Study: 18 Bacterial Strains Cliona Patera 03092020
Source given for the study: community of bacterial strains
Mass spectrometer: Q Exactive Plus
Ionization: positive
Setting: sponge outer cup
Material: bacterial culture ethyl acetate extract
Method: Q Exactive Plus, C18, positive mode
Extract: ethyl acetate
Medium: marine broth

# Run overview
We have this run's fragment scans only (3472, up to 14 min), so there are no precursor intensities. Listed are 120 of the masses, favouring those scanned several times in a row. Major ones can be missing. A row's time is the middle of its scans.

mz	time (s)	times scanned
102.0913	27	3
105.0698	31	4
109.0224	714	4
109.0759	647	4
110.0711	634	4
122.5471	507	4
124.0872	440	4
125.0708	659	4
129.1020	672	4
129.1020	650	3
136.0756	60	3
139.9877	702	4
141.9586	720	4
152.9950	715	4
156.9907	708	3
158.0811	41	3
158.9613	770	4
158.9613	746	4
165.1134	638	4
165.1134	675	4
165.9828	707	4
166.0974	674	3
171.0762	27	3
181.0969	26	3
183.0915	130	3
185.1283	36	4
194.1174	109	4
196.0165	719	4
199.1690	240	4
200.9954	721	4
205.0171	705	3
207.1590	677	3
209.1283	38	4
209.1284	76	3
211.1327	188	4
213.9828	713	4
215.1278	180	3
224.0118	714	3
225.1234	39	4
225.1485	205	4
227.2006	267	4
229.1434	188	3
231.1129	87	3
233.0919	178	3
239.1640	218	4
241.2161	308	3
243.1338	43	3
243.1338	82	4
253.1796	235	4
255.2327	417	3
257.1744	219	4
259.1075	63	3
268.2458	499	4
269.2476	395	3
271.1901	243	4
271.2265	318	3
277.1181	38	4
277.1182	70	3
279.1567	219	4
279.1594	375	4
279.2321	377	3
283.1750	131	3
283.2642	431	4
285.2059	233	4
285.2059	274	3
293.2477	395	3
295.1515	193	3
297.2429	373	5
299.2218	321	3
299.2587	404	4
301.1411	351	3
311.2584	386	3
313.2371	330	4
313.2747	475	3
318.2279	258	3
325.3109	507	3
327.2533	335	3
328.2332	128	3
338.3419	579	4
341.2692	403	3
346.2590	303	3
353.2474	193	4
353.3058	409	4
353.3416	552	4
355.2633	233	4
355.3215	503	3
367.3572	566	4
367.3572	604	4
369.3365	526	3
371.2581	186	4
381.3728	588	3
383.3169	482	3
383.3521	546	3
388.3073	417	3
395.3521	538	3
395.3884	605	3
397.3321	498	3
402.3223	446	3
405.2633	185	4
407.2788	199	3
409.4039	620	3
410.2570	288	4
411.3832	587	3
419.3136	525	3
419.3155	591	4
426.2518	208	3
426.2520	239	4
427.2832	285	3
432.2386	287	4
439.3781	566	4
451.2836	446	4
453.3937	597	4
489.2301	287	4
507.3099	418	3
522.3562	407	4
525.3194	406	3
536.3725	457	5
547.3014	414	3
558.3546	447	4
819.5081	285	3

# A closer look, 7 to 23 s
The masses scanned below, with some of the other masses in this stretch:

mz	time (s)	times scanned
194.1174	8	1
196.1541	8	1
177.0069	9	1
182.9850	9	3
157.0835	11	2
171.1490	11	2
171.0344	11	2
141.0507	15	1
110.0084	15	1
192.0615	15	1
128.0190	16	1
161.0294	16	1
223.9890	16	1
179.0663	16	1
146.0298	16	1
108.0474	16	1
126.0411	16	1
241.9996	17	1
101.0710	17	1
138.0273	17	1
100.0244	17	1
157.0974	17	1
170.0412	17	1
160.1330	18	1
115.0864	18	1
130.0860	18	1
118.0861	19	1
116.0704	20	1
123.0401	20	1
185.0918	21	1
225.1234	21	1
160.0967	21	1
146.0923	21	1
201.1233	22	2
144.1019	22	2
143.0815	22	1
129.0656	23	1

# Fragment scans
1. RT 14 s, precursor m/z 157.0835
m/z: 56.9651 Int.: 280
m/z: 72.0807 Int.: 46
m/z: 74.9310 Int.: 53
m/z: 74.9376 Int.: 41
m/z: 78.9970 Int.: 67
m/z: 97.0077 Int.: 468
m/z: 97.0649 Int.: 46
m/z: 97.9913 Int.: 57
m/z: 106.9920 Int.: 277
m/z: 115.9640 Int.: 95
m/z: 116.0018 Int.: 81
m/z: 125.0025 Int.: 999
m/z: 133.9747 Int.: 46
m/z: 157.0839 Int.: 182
Ion formula probably C6H14NaO3+. A better scan would help confirm this. Some main peaks are unassigned, so the spectrum may be mixed.

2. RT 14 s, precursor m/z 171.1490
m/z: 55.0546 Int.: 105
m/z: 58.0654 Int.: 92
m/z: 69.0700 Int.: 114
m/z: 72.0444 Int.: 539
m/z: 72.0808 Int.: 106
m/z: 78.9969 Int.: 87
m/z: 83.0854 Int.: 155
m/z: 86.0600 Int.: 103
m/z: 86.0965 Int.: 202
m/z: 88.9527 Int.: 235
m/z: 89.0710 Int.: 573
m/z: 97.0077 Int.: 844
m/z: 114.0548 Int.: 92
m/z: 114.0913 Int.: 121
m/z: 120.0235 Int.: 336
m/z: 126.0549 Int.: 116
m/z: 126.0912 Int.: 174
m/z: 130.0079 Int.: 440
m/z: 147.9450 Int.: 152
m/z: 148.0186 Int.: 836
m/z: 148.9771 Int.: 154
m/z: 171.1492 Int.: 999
Ion formula probably C9H19N2O+. A better scan would help confirm this.

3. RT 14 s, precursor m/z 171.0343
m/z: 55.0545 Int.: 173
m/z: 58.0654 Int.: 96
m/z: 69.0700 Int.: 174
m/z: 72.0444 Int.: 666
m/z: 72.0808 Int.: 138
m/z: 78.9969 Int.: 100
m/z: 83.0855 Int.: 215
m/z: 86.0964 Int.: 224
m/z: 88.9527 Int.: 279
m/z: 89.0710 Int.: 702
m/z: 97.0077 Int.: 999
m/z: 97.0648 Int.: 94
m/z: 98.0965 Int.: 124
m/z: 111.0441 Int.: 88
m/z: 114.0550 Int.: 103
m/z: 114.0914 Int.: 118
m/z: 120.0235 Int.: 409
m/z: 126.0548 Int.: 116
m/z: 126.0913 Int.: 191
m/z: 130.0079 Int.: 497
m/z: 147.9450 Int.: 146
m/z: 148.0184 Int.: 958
Formula: undetermined. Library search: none.

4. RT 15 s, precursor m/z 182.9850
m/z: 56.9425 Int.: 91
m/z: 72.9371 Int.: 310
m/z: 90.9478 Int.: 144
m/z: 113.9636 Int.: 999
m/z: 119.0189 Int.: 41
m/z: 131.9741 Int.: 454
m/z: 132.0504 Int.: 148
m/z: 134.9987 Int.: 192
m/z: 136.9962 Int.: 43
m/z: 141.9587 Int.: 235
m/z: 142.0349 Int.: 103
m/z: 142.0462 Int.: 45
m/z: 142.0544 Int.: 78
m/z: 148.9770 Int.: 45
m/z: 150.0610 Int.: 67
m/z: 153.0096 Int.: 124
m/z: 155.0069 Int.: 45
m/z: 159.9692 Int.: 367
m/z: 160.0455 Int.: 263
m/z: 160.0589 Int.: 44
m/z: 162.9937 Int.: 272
Likely inorganic or metal-containing ion. A better scan would help confirm this. Confidence 0.78.

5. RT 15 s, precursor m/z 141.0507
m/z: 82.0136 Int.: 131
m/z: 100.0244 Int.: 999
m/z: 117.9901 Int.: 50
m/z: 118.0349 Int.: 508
Probably not a sample metabolite as such: magnesium adduct ion, MgC4H9N2O2+. Confidence 0.76.

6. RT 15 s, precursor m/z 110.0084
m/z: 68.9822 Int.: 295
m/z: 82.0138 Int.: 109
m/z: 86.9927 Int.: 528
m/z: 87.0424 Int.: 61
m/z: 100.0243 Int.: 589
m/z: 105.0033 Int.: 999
Probably not a sample metabolite as such: magnesium adduct ion, MgC3H4NO2+. Confidence 0.97.

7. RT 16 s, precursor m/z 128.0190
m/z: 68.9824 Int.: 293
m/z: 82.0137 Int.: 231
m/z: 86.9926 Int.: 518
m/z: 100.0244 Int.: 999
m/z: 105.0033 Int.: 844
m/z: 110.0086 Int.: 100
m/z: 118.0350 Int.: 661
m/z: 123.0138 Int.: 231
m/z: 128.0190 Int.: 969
Probably not a sample metabolite as such: magnesium adduct ion, MgC3H6NO3+. Confidence 0.73.

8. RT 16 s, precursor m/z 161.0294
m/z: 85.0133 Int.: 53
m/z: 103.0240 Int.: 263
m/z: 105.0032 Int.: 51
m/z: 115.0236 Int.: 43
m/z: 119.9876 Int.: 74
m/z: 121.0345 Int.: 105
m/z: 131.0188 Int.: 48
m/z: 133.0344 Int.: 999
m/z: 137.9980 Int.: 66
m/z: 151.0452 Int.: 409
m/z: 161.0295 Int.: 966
Probably not a sample metabolite as such: magnesium adduct ion, MgC4H9O5+. Confidence 0.94.

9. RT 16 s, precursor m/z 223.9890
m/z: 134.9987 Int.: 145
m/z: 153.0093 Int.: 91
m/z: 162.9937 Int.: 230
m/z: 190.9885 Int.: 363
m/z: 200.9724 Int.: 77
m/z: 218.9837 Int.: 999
Likely metal adduct ion. Confidence 0.58.

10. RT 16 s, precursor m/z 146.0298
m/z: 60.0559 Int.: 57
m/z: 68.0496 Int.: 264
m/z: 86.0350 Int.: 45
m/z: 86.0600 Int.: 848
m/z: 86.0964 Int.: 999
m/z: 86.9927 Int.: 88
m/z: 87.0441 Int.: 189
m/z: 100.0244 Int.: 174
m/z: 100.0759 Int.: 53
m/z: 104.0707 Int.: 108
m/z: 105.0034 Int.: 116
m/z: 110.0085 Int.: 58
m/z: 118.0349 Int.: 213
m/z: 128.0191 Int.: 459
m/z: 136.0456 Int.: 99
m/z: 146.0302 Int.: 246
Probably not a sample metabolite as such: magnesium adduct ion, MgC3H8NO4+. A better scan would help confirm this. Confidence 0.94.

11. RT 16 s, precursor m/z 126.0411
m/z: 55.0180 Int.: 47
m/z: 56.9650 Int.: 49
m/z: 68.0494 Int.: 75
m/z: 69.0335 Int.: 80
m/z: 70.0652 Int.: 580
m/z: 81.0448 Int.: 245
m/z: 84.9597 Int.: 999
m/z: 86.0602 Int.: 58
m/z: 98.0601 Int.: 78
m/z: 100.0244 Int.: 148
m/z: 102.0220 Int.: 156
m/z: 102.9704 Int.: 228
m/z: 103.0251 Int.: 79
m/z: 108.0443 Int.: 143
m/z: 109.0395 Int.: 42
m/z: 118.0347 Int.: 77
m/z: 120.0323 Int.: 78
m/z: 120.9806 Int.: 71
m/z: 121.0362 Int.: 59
Small ions: 81.0448 C4H5N2+, 68.0494 C4H6N+. Formula: undetermined. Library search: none.

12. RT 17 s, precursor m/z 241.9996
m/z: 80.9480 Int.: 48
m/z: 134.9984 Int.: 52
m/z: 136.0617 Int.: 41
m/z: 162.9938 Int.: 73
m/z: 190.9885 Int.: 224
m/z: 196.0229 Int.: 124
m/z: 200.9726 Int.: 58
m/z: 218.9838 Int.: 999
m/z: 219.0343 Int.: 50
Likely inorganic or metal-containing ion. Confidence 0.80.

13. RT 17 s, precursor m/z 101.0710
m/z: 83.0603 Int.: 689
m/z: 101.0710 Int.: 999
C4H9N2O+; most likely C4H8N2O as [M+H]+. No structure assigned. Confidence 0.82.
Assigned peaks: 83.0603: C4H7N2+ (H2O lost); 101.0710: C4H9N2O+ (precursor)

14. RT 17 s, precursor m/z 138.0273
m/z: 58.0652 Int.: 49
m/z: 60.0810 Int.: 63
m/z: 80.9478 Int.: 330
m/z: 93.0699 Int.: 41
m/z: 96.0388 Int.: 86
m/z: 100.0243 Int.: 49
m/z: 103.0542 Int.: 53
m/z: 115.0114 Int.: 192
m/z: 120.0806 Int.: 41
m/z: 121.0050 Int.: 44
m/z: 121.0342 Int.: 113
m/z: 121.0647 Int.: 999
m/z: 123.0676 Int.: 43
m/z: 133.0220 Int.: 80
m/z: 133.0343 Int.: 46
Formula: undetermined. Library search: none.

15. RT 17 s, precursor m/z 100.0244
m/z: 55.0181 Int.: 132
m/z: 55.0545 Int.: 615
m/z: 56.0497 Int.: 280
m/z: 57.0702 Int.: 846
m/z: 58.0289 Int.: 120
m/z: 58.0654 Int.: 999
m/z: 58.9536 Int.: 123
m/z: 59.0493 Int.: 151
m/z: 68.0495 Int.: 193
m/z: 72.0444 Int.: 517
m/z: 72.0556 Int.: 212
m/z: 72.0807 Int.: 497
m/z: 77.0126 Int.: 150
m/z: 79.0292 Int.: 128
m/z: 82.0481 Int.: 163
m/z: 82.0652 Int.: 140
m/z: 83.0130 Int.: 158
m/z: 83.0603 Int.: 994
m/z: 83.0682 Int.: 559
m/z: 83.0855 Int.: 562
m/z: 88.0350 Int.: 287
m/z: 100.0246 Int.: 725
Formula: undetermined. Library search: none.

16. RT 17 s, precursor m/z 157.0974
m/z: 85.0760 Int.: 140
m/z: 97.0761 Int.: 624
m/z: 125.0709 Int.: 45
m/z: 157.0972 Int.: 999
C7H13N2O2+; most likely C7H12N2O2 as [M+H]+. No structure assigned. Confidence 0.81.
Assigned peaks: 85.0760: C4H9N2+ (C3H4O2 lost); 97.0761: C5H9N2+ (C2H4O2 lost); 125.0709: C6H9N2O+ (CH4O lost); 157.0972: C7H13N2O2+ (precursor)
Possible structures for C7H12N2O2 [M+H]+ (probability): N-(3-cyanopropyl)-2-methoxyacetamide, COCC(=O)NCCCC#N, p=0.27; something else, p=0.73

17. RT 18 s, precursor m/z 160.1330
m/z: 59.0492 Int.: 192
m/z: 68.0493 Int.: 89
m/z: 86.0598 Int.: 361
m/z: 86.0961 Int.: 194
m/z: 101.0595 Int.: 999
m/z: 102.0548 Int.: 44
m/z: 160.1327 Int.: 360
Composition C8H18NO2+; not identified further. Confidence 1.00.
Assigned peaks: 59.0492: C3H7O+; 68.0493: C4H6N+; 86.0598: C4H8NO+ (C4H10O lost); 86.0961: C5H12N+ (C3H6O2 lost); 101.0595: C5H9O2+ (C3H9N lost); 102.0548: C4H8NO2+ (C4H10 lost); 160.1327: C8H18NO2+ (precursor)

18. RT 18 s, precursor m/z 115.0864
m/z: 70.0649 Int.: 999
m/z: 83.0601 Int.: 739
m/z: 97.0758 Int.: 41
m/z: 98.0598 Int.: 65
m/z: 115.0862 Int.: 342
C5H11N2O+; most likely C5H10N2O as [M+H]+. No structure assigned. Confidence 0.85.
Assigned peaks: 70.0649: C4H8N+ (CH3NO lost); 83.0601: C4H7N2+ (CH4O lost); 97.0758: C5H9N2+ (H2O lost); 98.0598: C5H8NO+ (NH3 lost); 115.0862: C5H11N2O+ (precursor)

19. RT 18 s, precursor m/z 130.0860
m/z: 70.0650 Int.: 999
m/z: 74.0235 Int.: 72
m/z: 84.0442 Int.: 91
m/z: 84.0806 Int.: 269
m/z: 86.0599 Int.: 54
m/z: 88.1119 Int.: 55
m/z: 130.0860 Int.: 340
C6H12NO2+; most likely C6H11NO2 as [M+H]+. No structure assigned. Confidence 0.85.
Assigned peaks: 70.0650: C4H8N+ (C2H4O2 lost); 74.0235: C2H4NO2+ (C4H8 lost); 84.0442: C4H6NO+ (C2H6O lost); 84.0806: C5H10N+ (CH2O2 lost); 86.0599: C4H8NO+ (C2H4O lost); 130.0860: C6H12NO2+ (precursor)

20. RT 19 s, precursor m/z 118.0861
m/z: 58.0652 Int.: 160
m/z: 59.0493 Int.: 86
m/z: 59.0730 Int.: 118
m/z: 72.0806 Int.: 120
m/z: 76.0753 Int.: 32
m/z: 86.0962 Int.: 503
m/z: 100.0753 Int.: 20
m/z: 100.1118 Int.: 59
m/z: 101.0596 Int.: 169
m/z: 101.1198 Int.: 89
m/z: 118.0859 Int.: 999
Composition C5H12NO2+; not identified further. Confidence 1.00. Class: Carboxylic acids and derivatives.
Assigned peaks: 58.0652: C3H8N+ (C2H4O2 lost); 59.0493: C3H7O+ (C2H5NO lost); 72.0806: C4H10N+ (CH2O2 lost); 76.0753: C3H10NO+ (C2H2O lost); 100.0753: C5H10NO+ (H2O lost); 101.0596: C5H9O2+ (NH3 lost); 118.0859: C5H12NO2+ (precursor)

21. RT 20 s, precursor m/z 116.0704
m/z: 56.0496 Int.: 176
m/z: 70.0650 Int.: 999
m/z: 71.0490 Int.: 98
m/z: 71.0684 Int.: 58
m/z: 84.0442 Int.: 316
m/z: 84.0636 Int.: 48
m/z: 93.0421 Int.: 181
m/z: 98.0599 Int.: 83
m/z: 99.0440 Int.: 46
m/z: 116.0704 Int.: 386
Composition C5H10NO2+; not identified further. Confidence 1.00. Class: Carboxylic acids and derivatives.
Assigned peaks: 56.0496: C3H6N+ (C2H4O2 lost); 70.0650: C4H8N+ (CH2O2 lost); 71.0490: C4H7O+ (CH3NO lost); 84.0442: C4H6NO+ (CH4O lost); 98.0599: C5H8NO+ (H2O lost); 99.0440: C5H7O2+ (NH3 lost); 116.0704: C5H10NO2+ (precursor)

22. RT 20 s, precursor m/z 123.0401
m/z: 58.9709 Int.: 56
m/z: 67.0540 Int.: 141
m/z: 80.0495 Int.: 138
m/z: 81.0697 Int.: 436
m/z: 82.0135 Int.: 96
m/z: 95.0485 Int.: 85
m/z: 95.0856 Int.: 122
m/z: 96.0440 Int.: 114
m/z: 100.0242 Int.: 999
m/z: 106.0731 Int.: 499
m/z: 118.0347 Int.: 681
Probably not a sample metabolite as such: magnesium adduct ion, MgC4H7N2O+. Confidence 0.92.

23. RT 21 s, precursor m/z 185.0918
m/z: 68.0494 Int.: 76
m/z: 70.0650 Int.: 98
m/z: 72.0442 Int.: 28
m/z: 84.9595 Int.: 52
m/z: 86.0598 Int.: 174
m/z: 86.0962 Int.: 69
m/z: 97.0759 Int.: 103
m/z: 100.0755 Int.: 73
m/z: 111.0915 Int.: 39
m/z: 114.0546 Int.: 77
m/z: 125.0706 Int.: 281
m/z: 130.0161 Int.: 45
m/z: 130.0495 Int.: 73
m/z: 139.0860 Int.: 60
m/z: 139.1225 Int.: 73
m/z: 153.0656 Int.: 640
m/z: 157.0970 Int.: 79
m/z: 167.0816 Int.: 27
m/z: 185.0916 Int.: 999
Composition C8H13N2O3+; not identified further. Confidence 0.97.
Assigned peaks: 68.0494: C4H6N+; 70.0650: C4H8N+; 72.0442: C3H6NO+; 86.0598: C4H8NO+ (C4H5NO2 lost); 86.0962: C5H12N+ (C3HNO3 lost); 97.0759: C5H9N2+ (C3H4O3 lost); 100.0755: C5H10NO+ (C3H3NO2 lost); 111.0915: C6H11N2+ (C2H2O3 lost); 114.0546: C5H8NO2+ (C3H5NO lost); 125.0706: C6H9N2O+ (C2H4O2 lost); 130.0495: C5H8NO3+ (C3H5N lost); 139.0860: C7H11N2O+ (CH2O2 lost); 153.0656: C7H9N2O2+ (CH4O lost); 157.0970: C7H13N2O2+ (CO lost); 167.0816: C8H11N2O2+ (H2O lost); 185.0916: C8H13N2O3+ (precursor)
Possible structures for C8H12N2O3 [M+H]+ (probability): S,R,R-cyclo(Ala, OHPro), CC1N=C(O)C2CC(O)CN2C1=O, p=0.11; something else, p=0.89

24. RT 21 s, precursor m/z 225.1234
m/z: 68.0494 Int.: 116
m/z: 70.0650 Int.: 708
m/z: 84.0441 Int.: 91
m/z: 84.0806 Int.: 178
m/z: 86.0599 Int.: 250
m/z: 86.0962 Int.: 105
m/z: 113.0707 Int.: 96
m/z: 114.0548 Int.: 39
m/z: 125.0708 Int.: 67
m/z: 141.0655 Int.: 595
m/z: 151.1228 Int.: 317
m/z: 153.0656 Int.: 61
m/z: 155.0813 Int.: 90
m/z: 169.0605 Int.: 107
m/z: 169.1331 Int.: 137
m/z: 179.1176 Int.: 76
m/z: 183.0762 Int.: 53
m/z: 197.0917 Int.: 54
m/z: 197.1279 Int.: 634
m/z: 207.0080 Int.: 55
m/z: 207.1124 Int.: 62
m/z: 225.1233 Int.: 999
Composition C11H17N2O3+; not identified further. Confidence 1.00.
Assigned peaks: 68.0494: C4H6N+; 70.0650: C4H8N+; 84.0441: C4H6NO+; 84.0806: C5H10N+; 86.0599: C4H8NO+; 86.0962: C5H12N+; 113.0707: C5H9N2O+; 114.0548: C5H8NO2+; 125.0708: C6H9N2O+; 141.0655: C6H9N2O2+ (C5H8O lost); 151.1228: C9H15N2+ (C2H2O3 lost); 153.0656: C7H9N2O2+ (C4H8O lost); 155.0813: C7H11N2O2+ (C4H6O lost); 169.0605: C7H9N2O3+ (C4H8 lost); 169.1331: C9H17N2O+ (C2O2 lost); 179.1176: C10H15N2O+ (CH2O2 lost); 183.0762: C8H11N2O3+ (C3H6 lost); 197.0917: C9H13N2O3+ (C2H4 lost); 197.1279: C10H17N2O2+ (CO lost); 207.1124: C11H15N2O2+ (H2O lost); 225.1233: C11H17N2O3+ (precursor)

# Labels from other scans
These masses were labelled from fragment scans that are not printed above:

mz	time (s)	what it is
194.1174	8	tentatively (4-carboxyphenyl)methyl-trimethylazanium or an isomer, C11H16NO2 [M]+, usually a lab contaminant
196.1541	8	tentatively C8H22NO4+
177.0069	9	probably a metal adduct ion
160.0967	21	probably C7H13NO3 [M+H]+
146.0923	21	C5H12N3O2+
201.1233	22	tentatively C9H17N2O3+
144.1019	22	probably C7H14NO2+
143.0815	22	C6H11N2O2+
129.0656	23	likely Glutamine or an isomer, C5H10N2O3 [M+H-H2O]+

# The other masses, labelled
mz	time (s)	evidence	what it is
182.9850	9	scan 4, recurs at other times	probably an inorganic or metal-containing ion (perhaps background, or a peak's tail)
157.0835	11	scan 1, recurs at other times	tentatively C6H14NaO3+ (the spectrum may be mixed) (perhaps background, or a peak's tail)
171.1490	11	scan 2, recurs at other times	tentatively C9H19N2O+ (perhaps background, or a peak's tail)
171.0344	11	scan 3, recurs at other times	unlabelled (perhaps background, or a peak's tail)
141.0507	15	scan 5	probably a magnesium adduct ion
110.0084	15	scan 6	probably a magnesium adduct ion
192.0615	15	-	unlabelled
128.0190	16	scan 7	probably a magnesium adduct ion
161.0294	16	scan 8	probably a magnesium adduct ion
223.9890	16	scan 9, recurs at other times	probably a metal adduct ion (perhaps background, or a peak's tail)
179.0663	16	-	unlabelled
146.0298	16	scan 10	probably a magnesium adduct ion
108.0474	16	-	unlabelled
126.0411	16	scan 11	unlabelled
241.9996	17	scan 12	probably an inorganic or metal-containing ion
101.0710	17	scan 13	probably C4H8N2O [M+H]+
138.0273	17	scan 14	unlabelled
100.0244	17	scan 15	unlabelled
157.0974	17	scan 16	probably C7H12N2O2 [M+H]+
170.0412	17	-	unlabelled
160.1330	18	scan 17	C8H18NO2+
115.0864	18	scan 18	probably C5H10N2O [M+H]+
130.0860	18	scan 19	probably C6H11NO2 [M+H]+
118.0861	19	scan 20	C5H12NO2+
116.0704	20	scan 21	C5H10NO2+
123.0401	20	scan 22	probably a magnesium adduct ion
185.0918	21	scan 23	C8H13N2O3+
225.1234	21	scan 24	C11H17N2O3+